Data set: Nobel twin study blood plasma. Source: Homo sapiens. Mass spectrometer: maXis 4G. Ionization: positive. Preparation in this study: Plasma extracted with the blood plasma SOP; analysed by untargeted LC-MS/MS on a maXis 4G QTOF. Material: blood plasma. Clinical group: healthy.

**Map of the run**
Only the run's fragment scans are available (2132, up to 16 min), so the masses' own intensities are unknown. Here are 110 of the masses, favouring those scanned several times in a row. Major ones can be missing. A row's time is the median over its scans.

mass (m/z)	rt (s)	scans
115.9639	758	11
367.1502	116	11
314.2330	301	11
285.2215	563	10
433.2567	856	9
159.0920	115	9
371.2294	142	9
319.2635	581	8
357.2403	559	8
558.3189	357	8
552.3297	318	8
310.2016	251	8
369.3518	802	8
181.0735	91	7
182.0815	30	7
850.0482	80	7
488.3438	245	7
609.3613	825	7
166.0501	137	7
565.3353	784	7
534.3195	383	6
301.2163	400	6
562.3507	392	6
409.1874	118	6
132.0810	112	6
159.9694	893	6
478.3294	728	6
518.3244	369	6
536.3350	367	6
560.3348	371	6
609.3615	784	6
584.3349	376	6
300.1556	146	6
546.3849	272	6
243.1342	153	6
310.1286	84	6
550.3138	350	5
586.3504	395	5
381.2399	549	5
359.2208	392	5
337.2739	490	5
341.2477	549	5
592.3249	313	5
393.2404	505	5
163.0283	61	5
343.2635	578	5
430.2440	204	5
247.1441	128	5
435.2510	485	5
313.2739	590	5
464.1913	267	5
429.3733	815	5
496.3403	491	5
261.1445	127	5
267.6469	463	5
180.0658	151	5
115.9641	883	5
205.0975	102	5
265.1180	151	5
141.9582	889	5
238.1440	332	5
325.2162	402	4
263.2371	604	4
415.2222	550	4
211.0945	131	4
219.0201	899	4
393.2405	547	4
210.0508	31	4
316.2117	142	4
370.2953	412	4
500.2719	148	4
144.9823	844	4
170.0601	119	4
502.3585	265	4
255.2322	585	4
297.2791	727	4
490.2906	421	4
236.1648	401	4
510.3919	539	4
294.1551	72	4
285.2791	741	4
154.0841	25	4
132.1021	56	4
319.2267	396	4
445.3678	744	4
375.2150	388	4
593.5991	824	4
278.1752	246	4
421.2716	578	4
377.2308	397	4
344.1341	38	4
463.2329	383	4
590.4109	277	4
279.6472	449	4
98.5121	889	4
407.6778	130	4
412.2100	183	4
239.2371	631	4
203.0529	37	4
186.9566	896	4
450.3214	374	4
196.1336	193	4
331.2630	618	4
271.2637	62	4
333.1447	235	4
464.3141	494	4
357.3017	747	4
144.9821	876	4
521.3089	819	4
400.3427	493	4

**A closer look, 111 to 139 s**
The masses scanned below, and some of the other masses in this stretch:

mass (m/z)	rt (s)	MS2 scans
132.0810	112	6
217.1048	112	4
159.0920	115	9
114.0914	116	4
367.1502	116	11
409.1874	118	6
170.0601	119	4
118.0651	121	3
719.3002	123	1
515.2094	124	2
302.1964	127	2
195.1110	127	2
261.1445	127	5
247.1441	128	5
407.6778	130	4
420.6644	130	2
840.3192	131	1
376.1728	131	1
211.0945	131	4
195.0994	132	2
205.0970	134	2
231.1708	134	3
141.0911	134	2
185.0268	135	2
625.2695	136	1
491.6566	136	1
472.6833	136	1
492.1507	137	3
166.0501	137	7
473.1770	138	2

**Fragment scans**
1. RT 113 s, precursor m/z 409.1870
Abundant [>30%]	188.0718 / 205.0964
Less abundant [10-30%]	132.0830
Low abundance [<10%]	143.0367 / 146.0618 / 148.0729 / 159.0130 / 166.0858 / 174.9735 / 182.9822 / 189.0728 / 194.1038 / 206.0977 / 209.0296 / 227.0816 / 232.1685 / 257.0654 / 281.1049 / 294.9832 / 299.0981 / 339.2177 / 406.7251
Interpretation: Ion formula C22H25N4O4+; adduct and structure open.

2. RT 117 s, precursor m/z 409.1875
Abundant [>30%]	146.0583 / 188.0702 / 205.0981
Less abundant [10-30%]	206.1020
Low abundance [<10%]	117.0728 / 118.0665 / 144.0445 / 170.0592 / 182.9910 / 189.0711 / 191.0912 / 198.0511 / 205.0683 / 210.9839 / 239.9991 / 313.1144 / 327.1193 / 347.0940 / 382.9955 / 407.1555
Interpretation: Ion formula C22H25N4O4+; adduct and structure open.
Assigned peaks:
  m/z 205.0981 C11H13N2O2+
  m/z 198.0511 C7H8N3O4+
  m/z 188.0702 C11H10NO2+
  m/z 170.0592 C11H8NO+
  m/z 144.0445 C9H6NO+

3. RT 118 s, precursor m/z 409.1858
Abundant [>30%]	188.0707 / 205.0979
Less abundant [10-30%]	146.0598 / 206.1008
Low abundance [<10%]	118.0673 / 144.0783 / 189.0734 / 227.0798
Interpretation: Ion formula C22H25N4O4+; adduct and structure open.
Assigned peaks:
  m/z 205.0979 C11H13N2O2+
  m/z 188.0707 C11H10NO2+
  m/z 146.0598 C9H8NO+

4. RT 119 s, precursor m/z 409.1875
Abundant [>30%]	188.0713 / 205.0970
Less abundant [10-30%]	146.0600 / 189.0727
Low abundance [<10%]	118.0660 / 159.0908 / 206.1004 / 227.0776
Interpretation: Ion formula C22H25N4O4+; adduct and structure open. Likely class: Indoles and derivatives.
Assigned peaks:
  m/z 227.0776 C8H11N4O4+
  m/z 205.0970 C11H13N2O2+
  m/z 188.0713 C11H10NO2+
  m/z 159.0908 C10H11N2+
  m/z 146.0600 C9H8NO+
  m/z 118.0660 C8H8N+

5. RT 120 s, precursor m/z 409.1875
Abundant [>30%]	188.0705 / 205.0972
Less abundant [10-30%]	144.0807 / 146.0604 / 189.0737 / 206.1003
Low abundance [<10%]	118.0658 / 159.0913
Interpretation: Ion formula C22H25N4O4+; adduct and structure open. Likely class: Indoles and derivatives.
Assigned peaks:
  m/z 205.0972 C11H13N2O2+
  m/z 188.0705 C11H10NO2+
  m/z 159.0913 C10H11N2+
  m/z 146.0604 C9H8NO+
  m/z 144.0807 C10H10N+
  m/z 118.0658 C8H8N+

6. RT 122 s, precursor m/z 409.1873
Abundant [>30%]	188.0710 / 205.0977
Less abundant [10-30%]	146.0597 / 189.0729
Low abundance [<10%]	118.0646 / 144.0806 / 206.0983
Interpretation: Ion formula C22H25N4O4+; adduct and structure open.
Assigned peaks:
  m/z 205.0977 C11H13N2O2+
  m/z 188.0710 C11H10NO2+
  m/z 146.0597 C9H8NO+
  m/z 144.0806 C10H10N+
  m/z 118.0646 C8H8N+

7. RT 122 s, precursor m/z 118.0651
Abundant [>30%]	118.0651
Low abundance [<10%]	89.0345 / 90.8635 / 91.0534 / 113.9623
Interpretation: Ion formula C8H8N+; adduct and structure open. May be an in-source fragment.
Assigned peaks:
  m/z 118.0651 C8H8N+ precursor
  m/z 91.0534 C7H7+

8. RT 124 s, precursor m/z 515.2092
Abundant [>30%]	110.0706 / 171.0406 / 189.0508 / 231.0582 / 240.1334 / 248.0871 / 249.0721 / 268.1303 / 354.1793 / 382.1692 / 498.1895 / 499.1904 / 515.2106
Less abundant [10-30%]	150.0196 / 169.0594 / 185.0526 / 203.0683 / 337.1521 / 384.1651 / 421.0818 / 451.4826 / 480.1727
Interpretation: Mass differences fit H2O + NH3 to 480.1727. By mass alone: 171.0406 C6H7N2O4+.

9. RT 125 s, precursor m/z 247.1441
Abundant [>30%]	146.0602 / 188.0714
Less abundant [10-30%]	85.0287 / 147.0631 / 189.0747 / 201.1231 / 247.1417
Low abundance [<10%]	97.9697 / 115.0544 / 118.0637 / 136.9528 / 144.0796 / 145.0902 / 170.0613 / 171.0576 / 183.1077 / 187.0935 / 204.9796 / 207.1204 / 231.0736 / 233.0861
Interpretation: Ion formula C14H19N2O2+; adduct and structure open.
Assigned peaks:
  m/z 247.1417 C14H19N2O2+ precursor
  m/z 188.0714 C11H10NO2+
  m/z 146.0602 C9H8NO+
  m/z 115.0544 C9H7+
  m/z 85.0287 C4H5O2+

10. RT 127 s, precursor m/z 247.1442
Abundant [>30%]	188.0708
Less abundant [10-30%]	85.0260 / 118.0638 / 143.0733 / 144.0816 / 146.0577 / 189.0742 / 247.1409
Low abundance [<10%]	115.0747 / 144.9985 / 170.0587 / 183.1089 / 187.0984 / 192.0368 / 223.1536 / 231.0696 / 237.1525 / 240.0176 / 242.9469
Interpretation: Ion formula C14H19N2O2+; adduct and structure open.
Assigned peaks:
  m/z 188.0708 C11H10NO2+
  m/z 144.0816 C10H10N+
  m/z 143.0733 C10H9N+•
  m/z 115.0747 C6H11O2+

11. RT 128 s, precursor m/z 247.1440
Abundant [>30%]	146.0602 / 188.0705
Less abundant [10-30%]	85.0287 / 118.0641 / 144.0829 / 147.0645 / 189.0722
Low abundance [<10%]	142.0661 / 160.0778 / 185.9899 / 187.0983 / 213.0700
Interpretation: Ion formula C14H19N2O2+; adduct and structure open.
Assigned peaks:
  m/z 188.0705 C11H10NO2+
  m/z 146.0602 C9H8NO+
  m/z 142.0661 C10H8N+
  m/z 85.0287 C4H5O2+

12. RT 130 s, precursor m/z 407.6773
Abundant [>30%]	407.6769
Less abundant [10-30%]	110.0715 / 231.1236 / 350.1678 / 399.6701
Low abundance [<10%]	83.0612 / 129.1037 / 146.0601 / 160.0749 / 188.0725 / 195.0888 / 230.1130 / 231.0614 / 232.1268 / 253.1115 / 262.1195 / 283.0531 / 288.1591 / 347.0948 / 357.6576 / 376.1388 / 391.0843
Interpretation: By mass alone: 110.0715 C5H8N3+.

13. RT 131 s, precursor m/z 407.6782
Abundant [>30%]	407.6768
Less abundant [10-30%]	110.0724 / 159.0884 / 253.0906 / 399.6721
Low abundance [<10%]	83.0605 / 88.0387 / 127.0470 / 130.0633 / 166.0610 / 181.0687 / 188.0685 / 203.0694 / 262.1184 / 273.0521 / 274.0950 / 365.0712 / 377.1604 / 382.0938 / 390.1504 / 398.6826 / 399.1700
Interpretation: By mass alone: 88.0387 C3H6NO2+, 83.0605 C4H7N2+.

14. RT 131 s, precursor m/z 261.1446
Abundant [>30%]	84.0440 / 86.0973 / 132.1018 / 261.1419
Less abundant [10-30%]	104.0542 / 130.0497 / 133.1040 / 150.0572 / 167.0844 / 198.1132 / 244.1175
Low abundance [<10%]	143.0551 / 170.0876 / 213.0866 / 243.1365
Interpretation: Mass differences fit NH3 to 244.1175, C5H7NO3 to 132.1018. By mass alone: 132.1018 C6H14NO2+, 130.0497 C5H8NO3+, 84.0440 C4H6NO+.

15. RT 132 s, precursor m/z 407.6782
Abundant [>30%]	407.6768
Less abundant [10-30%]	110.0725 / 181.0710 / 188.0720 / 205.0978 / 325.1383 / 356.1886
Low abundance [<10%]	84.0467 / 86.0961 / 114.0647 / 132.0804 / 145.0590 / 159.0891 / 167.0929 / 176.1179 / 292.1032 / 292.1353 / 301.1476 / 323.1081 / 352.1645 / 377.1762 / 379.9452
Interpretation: By mass alone: 167.0929 C7H11N4O+, 132.0804 C9H10N+, 86.0961 C5H12N+.

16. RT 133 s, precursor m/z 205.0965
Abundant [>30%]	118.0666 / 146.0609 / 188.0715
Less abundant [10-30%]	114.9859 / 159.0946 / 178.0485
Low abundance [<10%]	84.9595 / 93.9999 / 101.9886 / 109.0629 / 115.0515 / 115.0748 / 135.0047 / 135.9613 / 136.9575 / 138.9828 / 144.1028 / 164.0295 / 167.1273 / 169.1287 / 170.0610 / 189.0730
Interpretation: Ion formula C11H13N2O2+; adduct and structure open.
Structure candidates for C11H12N2O2 [M+H]+, most likely first:
  26% Tryptophan, NC(Cc1c[nH]c2ccccc12)C(=O)O
  74% something else
Assigned peaks:
  m/z 188.0715 C11H10NO2+
  m/z 170.0610 C11H8NO+
  m/z 146.0609 C9H8NO+

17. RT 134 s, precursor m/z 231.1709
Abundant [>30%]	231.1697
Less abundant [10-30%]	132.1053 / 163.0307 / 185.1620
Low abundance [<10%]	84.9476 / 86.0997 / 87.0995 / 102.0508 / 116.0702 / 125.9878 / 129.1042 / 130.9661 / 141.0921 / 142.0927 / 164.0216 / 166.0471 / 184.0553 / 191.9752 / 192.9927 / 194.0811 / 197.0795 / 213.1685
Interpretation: Ion formula probably C11H23N2O3+. This scan alone may not settle the call.

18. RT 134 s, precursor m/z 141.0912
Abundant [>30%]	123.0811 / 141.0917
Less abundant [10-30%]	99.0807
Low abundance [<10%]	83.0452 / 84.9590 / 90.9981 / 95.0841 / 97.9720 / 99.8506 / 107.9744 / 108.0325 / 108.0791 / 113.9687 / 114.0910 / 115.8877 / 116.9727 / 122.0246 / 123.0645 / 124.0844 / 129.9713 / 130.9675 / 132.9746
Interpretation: Ion formula C8H13O2+; adduct and structure open.

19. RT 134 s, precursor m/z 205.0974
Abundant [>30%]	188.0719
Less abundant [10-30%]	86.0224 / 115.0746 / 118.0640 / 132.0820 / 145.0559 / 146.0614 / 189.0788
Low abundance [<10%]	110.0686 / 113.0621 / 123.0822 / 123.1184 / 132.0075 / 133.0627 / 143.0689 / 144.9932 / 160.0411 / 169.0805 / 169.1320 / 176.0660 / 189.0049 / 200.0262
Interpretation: Ion formula C11H13N2O2+; adduct and structure open.

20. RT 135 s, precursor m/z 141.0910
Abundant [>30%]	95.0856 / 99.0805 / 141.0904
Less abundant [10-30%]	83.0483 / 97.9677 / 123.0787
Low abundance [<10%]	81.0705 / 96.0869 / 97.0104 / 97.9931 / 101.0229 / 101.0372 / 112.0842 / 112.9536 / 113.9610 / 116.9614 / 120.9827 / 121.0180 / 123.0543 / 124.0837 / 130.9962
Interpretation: Ion formula C8H13O2+; adduct and structure open.

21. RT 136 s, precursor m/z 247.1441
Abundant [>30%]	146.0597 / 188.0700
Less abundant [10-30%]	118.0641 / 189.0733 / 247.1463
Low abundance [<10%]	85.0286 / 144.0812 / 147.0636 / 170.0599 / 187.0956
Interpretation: Ion formula C14H19N2O2+; adduct and structure open.
Assigned peaks:
  m/z 247.1463 C14H19N2O2+ precursor
  m/z 188.0700 C11H10NO2+
  m/z 170.0599 C11H8NO+
  m/z 146.0597 C9H8NO+
  m/z 144.0812 C10H10N+
  m/z 85.0286 C4H5O2+

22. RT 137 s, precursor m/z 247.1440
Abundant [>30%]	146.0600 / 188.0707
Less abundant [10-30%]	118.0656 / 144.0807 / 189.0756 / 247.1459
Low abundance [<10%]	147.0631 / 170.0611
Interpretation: Ion formula C14H19N2O2+; adduct and structure open.
Assigned peaks:
  m/z 247.1459 C14H19N2O2+ precursor
  m/z 188.0707 C11H10NO2+
  m/z 170.0611 C11H8NO+
  m/z 146.0600 C9H8NO+
  m/z 144.0807 C10H10N+
  m/z 118.0656 C8H8N+

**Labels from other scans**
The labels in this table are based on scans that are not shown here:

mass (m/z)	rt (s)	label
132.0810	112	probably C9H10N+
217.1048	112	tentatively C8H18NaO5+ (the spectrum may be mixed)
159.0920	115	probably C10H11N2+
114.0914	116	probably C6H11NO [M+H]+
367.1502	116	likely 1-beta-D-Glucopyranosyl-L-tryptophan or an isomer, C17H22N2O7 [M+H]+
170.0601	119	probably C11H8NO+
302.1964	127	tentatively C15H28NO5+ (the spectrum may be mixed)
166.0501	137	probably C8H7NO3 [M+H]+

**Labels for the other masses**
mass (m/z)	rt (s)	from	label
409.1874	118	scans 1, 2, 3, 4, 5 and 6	probably C22H25N4O4+
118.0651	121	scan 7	C8H8N+
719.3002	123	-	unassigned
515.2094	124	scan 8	unassigned
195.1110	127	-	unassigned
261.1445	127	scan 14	unassigned
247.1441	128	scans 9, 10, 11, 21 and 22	C14H19N2O2+
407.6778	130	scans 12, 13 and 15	unassigned
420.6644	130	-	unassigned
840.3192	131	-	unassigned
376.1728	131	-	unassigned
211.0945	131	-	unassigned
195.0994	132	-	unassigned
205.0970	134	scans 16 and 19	C11H13N2O2+
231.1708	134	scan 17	tentatively C11H23N2O3+
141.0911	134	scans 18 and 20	probably C8H13O2+
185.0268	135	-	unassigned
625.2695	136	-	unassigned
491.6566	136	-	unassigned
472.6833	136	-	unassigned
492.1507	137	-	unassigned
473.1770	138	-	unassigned